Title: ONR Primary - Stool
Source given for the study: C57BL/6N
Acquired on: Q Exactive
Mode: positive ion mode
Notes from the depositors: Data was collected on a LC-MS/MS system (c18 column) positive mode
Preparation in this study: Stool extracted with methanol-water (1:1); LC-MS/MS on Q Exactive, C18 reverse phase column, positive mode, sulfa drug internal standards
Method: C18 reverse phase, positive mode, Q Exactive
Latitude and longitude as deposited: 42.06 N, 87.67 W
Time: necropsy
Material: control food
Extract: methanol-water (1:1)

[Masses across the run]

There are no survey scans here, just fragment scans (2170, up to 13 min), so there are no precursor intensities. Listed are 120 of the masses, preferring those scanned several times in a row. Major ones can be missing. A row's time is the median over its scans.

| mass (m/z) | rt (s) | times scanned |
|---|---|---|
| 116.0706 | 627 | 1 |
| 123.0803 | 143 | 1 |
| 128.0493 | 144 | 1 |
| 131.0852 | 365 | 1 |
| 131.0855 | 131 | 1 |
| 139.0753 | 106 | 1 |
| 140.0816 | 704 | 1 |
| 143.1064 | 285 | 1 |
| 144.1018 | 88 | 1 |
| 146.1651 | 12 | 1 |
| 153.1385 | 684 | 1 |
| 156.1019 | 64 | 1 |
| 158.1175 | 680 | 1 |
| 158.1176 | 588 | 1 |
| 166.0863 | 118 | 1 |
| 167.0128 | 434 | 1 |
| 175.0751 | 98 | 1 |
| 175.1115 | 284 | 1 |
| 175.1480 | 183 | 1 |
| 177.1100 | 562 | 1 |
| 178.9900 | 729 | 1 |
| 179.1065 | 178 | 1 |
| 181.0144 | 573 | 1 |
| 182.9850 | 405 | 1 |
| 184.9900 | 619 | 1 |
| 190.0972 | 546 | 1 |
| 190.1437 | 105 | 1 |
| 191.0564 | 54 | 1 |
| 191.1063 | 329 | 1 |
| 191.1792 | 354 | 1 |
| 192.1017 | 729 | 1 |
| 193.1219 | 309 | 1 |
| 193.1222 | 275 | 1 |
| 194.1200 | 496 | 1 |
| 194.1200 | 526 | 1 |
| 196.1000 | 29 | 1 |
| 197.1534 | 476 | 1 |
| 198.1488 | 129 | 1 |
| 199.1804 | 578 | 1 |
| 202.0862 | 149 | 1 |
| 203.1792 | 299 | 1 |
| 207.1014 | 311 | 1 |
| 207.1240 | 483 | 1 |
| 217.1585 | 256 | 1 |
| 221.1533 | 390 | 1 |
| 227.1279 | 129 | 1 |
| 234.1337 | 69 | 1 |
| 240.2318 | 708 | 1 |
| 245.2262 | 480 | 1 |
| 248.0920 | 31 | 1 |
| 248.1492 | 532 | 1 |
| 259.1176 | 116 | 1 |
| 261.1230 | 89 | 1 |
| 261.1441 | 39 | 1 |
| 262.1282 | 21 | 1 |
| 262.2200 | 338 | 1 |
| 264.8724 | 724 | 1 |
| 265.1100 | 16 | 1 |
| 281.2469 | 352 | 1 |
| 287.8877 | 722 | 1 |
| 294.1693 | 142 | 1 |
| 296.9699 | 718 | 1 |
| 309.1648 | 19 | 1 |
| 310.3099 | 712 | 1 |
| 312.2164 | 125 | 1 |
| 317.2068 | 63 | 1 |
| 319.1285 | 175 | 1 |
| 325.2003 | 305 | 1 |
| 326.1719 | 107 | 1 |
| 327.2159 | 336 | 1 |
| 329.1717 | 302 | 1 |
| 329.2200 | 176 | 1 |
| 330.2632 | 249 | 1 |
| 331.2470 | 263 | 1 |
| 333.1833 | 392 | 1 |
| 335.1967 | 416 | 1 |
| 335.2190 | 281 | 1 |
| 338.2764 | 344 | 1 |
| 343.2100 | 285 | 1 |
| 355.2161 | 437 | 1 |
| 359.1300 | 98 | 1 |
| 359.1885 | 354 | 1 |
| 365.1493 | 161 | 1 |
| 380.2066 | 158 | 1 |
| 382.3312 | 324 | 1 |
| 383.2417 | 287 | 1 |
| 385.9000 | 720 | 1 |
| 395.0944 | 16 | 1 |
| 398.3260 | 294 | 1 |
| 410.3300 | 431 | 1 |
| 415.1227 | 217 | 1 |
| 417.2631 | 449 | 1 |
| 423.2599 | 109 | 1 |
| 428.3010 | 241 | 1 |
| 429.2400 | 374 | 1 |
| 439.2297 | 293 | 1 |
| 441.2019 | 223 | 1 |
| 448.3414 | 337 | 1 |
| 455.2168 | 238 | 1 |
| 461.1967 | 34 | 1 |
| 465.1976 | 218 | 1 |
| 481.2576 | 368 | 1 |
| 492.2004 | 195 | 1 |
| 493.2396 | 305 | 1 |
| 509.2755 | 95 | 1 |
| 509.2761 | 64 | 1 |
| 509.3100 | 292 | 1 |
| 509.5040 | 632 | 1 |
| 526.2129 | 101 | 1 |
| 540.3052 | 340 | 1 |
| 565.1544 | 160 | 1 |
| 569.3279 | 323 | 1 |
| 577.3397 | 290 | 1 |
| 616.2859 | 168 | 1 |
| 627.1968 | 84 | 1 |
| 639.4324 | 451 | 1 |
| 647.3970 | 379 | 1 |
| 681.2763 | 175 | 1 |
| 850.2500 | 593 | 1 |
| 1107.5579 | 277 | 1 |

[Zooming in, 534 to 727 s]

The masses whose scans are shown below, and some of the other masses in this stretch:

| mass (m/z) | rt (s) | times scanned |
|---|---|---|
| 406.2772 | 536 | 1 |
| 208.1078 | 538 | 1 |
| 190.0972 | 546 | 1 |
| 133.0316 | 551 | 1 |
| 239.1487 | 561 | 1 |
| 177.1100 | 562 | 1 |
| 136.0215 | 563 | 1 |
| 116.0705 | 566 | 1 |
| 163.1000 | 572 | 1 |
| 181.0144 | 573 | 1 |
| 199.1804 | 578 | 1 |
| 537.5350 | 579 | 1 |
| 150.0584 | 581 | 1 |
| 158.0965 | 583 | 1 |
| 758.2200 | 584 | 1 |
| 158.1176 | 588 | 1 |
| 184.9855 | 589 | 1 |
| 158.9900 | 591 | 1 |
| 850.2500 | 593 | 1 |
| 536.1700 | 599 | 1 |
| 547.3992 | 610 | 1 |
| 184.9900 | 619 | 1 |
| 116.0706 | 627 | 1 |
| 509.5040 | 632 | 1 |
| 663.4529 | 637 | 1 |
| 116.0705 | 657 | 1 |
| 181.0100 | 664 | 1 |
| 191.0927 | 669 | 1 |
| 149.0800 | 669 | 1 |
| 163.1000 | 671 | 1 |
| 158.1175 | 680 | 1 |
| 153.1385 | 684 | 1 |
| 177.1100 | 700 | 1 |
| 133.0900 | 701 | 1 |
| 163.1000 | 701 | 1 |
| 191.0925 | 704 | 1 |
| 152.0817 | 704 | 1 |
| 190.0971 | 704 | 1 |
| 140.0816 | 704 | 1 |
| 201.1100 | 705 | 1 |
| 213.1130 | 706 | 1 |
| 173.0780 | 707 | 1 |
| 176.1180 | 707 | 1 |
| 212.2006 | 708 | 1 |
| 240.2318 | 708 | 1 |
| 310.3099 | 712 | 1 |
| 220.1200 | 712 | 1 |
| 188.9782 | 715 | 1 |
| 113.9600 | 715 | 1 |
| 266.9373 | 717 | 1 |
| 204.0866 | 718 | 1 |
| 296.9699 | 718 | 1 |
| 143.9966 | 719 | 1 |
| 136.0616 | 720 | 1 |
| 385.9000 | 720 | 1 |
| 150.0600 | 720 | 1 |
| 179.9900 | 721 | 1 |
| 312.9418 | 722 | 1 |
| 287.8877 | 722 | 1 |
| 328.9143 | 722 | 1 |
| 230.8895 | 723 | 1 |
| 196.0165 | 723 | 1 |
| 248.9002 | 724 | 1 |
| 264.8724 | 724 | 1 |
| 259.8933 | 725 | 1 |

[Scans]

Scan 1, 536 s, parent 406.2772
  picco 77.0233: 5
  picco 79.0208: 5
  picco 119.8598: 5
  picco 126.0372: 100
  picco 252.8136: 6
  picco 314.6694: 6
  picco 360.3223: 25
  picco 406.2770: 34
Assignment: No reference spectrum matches. Tentative formulas, best first: C24H40NO2S+, score 0.09. Fragments with one fitting formula: 77.0233 C2H5O3+.

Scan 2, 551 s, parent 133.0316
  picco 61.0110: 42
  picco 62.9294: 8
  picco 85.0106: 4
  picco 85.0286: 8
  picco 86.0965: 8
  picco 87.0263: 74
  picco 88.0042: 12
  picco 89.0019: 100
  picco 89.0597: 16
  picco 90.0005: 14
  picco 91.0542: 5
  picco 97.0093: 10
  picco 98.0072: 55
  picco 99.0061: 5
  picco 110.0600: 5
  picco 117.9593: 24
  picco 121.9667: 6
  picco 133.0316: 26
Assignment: Ion formula probably C5H9O2S+.

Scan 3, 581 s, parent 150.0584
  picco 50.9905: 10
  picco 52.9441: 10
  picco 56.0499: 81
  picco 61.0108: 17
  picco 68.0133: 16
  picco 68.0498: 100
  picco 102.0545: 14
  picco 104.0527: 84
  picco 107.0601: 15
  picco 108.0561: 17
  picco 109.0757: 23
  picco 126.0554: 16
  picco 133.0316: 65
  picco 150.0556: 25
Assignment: [M+H]+ of C5H11NO2S, probably Methionine, CSCCC(N)C(=O)O. (p = 0.89). Likely class: Carboxylic acids and derivatives.
Structure candidates for C5H11NO2S [M+H]+, most likely first:
89% Methionine, CSCCC(N)C(=O)O
11% other
Fragment ions:
50.9905 H3OS+ (loss of C5H9NO)
56.0499 C3H6N+ (loss of C2H6O2S)
61.0108 C2H5S+ (loss of C3H7NO2)
68.0133 C3H2NO+
68.0498 C4H6N+
102.0545 C4H8NO2+ (loss of CH4S)
104.0527 C4H10NS+ (loss of CH2O2)
133.0316 C5H9O2S+ (loss of NH3)

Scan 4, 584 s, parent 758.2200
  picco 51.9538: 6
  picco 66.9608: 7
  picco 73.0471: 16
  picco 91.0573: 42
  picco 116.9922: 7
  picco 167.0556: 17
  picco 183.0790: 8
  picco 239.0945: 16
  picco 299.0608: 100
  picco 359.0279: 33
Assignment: Reads as siloxane background ion. (p = 0.95)

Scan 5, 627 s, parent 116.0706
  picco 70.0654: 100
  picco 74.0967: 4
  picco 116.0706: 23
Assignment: C5H10NO2+; most likely C5H9NO2 as [M+H]+. No structure assigned. (p = 0.91). Likely class: Carboxylic acids and derivatives.
Structure candidates for C5H9NO2 [M+H]+, most likely first:
38% Proline, O=C(O)C1CCCN1
5% 2-amino-3-methylbut-3-enoic acid, C=C(C)C(N)C(=O)O
5% Allylglycine, C=CCC(N)C(=O)O
52% other
Fragment ions:
70.0654 C4H8N+ (loss of CH2O2)
116.0706 C5H10NO2+ (precursor)

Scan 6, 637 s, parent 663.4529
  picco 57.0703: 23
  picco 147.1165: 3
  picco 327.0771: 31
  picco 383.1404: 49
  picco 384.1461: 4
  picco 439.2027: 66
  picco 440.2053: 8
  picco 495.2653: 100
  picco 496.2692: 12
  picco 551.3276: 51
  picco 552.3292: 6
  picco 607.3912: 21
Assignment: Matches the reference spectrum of Tris(2,4-di-tert-butylphenyl)phosphate. Formula C42H63O4P, ion [M+H]+, structure CC(C)(C)c1ccc(OP(=O)(Oc2ccc(C(C)(C)C)cc2C(C)(C)C)Oc2ccc(C(C)(C)C)cc2C(C)(C)C)c(C(C)(C)C)c1. Belongs to Organic phosphoric acids and derivatives.
Fragment ions:
327.0771 C18H16O4P+
383.1404 C22H24O4P+
439.2027 C26H32O4P+
495.2653 C30H40O4P+
551.3276 C34H48O4P+
607.3912 C38H56O4P+ (loss of C4H8)

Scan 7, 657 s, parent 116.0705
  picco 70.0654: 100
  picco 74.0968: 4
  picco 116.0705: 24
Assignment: C5H10NO2+; most likely C5H9NO2 as [M+H]+. No structure assigned. (p = 0.91). Likely class: Carboxylic acids and derivatives.
Structure candidates for C5H9NO2 [M+H]+, most likely first:
38% Proline, O=C(O)C1CCCN1
5% 2-amino-3-methylbut-3-enoic acid, C=C(C)C(N)C(=O)O
5% Allylglycine, C=CCC(N)C(=O)O
52% other
Fragment ions:
70.0654 C4H8N+ (loss of CH2O2)
116.0705 C5H10NO2+ (precursor)

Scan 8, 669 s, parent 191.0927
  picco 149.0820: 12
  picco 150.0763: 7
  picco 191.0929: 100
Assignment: C9H11N4O+; most likely C9H10N4O as [M+H]+. No structure assigned. This scan alone may not settle the call. (p = 0.81).
Fragment ions:
149.0820 C7H9N4+ (loss of C2H2O)
191.0929 C9H11N4O+ (precursor)

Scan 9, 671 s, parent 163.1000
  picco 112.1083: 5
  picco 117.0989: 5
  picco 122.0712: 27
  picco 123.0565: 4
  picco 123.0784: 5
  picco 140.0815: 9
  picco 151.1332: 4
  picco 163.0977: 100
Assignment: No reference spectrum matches. No confident formula.

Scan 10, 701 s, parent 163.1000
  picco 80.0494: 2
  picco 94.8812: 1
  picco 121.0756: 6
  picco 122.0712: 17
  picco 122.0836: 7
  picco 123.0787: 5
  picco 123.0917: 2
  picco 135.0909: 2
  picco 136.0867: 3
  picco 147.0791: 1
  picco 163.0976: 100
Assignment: Ion formula C8H11N4+; adduct and structure open. (p = 0.92).
Fragment ions:
80.0494 C5H6N+ (loss of C3H5N3)
121.0756 C7H9N2+ (loss of CH2N2)
122.0712 C6H8N3+ (loss of C2H3N)
122.0836 C7H10N2+•
123.0787 C6H9N3+•
123.0917 C7H11N2+ (loss of CN2)
136.0867 C7H10N3+ (loss of HCN)
163.0976 C8H11N4+ (precursor)

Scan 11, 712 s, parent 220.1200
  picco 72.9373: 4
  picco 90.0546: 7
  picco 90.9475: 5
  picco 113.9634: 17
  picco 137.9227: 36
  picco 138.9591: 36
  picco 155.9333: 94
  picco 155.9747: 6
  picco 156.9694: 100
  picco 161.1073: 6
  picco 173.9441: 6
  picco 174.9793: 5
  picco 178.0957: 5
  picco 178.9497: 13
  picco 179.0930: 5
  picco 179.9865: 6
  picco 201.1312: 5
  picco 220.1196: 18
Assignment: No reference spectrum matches. No confident formula. Fragments with one fitting formula: 161.1073 C10H13N2+.

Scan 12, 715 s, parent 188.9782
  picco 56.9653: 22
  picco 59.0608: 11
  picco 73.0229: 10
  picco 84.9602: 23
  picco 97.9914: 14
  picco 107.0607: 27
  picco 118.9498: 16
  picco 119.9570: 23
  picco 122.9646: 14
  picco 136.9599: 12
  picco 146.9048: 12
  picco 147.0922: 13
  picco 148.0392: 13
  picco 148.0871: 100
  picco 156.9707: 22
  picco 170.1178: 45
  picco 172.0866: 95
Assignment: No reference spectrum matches. No confident formula.

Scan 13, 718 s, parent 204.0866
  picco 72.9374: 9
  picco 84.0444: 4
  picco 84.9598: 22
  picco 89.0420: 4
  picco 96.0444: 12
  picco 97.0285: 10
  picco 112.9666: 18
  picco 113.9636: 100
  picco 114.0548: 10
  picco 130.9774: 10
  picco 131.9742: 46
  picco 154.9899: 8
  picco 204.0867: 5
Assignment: Ion formula probably C8H14NO5+. This ion alone may not settle the call. Some main peaks are unassigned, so the spectrum may be mixed.

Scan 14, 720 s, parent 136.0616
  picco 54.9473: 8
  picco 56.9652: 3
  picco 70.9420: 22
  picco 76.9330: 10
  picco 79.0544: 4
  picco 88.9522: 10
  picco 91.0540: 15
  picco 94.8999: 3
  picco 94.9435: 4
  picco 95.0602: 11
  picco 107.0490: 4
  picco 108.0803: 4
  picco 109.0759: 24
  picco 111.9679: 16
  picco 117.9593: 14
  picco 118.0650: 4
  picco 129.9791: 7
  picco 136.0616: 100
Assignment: Reads as inorganic or metal-containing ion. This scan alone may not settle the call. (p = 0.78)

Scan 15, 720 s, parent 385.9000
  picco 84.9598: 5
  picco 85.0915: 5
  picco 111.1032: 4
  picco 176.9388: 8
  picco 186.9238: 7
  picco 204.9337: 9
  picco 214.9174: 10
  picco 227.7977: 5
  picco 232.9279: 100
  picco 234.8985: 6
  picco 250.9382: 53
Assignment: Reads as inorganic or metal-containing ion. (p = 0.80)

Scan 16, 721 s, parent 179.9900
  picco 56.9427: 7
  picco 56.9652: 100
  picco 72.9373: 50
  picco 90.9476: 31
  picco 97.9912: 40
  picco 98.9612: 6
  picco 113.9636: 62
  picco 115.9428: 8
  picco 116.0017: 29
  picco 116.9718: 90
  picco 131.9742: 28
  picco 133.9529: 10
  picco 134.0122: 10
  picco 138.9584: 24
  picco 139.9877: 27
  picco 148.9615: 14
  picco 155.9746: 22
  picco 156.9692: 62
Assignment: Reads as inorganic or metal-containing ion. (p = 0.80)

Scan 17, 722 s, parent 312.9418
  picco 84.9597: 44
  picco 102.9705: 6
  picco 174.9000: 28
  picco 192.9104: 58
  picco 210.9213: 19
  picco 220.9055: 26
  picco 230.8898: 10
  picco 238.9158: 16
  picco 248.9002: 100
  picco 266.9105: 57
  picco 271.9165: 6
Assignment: Reads as inorganic or metal-containing ion. (p = 0.80)

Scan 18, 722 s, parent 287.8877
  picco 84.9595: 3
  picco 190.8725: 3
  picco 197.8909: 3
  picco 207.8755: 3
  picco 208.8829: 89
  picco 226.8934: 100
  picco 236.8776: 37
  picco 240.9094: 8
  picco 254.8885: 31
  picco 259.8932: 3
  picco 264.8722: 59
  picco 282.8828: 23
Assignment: Reads as inorganic or metal-containing ion. (p = 0.80)

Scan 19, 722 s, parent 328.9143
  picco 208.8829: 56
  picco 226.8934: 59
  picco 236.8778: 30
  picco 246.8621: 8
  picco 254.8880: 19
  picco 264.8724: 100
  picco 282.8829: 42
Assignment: Reads as inorganic or metal-containing ion. (p = 0.80)

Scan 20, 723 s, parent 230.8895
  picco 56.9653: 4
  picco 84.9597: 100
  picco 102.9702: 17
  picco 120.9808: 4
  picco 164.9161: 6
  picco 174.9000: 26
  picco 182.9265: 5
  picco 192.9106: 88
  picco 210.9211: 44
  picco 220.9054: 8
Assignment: Reads as inorganic or metal-containing ion. (p = 0.80)

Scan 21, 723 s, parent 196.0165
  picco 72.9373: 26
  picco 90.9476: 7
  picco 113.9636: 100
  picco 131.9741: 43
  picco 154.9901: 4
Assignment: Reads as inorganic or metal-containing ion. (p = 0.80)

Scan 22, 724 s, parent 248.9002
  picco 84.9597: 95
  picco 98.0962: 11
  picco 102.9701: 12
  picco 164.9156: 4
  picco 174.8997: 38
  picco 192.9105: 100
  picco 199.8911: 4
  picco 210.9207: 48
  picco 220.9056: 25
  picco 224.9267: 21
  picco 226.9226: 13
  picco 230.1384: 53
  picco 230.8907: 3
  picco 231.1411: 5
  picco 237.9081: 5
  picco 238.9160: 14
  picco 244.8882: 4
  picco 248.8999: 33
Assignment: Reads as inorganic or metal-containing ion. (p = 0.80)

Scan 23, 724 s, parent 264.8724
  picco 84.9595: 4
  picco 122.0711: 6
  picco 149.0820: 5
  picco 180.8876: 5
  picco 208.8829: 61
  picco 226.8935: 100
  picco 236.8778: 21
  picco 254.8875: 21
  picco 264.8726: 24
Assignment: Reads as inorganic or metal-containing ion. (p = 0.80)

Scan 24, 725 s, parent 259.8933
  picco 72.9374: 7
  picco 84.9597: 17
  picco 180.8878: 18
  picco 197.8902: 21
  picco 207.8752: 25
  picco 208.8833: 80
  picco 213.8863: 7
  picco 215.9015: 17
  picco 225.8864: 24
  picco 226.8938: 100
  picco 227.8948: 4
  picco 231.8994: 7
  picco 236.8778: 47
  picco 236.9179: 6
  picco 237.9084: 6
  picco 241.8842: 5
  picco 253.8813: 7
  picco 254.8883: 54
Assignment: Reads as inorganic or metal-containing ion. (p = 0.80)

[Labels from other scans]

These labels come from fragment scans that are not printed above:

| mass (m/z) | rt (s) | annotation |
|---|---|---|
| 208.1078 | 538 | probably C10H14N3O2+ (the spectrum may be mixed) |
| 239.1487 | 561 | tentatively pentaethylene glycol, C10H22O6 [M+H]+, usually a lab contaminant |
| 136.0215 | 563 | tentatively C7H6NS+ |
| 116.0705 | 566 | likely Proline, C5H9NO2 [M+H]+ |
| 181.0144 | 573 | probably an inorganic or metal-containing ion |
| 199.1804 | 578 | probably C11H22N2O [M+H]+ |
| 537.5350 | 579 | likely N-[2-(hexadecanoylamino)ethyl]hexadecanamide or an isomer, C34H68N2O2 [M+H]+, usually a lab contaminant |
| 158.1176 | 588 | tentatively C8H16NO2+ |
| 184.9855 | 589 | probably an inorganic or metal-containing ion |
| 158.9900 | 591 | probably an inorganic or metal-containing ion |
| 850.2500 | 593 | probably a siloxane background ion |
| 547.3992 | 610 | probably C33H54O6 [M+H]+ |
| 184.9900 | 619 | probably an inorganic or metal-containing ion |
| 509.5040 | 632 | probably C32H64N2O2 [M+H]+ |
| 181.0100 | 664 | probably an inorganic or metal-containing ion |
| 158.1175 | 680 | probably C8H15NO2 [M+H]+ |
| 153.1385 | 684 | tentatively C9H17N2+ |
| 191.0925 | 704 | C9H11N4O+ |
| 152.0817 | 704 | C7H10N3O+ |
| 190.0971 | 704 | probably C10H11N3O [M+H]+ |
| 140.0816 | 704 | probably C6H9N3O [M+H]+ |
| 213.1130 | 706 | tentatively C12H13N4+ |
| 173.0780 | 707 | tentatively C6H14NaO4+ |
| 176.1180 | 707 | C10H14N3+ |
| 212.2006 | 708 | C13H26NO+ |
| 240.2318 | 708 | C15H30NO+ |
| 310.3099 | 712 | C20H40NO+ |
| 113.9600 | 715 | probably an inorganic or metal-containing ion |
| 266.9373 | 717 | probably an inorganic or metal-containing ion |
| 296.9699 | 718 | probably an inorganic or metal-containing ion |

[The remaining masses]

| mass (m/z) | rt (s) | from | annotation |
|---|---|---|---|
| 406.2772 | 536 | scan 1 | unassigned |
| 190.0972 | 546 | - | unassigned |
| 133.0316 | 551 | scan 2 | tentatively C5H9O2S+ |
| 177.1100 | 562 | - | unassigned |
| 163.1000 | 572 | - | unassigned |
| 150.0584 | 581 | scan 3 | likely Methionine, C5H11NO2S [M+H]+ |
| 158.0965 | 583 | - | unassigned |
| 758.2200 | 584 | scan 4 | probably a siloxane background ion |
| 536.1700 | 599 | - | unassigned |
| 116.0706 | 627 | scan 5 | probably C5H9NO2 [M+H]+ |
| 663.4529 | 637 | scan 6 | putatively Tris(2,4-di-tert-butylphenyl)phosphate, C42H63O4P [M+H]+, usually a lab contaminant |
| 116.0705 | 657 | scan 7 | probably C5H9NO2 [M+H]+ |
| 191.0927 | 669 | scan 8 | probably C9H10N4O [M+H]+ |
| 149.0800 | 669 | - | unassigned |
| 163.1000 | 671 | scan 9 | unassigned |
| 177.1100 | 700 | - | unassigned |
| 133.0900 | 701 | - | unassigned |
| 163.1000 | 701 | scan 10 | C8H11N4+ |
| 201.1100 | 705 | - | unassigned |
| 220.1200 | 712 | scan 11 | unassigned |
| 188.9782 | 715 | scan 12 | unassigned |
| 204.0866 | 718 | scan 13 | tentatively C8H14NO5+ (the spectrum may be mixed) |
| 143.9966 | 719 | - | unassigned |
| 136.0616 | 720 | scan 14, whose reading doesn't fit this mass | unassigned |
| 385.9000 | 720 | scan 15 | probably an inorganic or metal-containing ion |
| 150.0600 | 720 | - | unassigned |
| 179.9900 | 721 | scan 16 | probably an inorganic or metal-containing ion |
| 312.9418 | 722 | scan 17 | probably an inorganic or metal-containing ion |
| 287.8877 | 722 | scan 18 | probably an inorganic or metal-containing ion |
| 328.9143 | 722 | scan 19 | probably an inorganic or metal-containing ion |
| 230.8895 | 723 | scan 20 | probably an inorganic or metal-containing ion |
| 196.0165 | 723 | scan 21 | probably an inorganic or metal-containing ion |
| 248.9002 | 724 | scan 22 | probably an inorganic or metal-containing ion |
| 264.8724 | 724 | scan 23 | probably an inorganic or metal-containing ion |
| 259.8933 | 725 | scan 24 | probably an inorganic or metal-containing ion |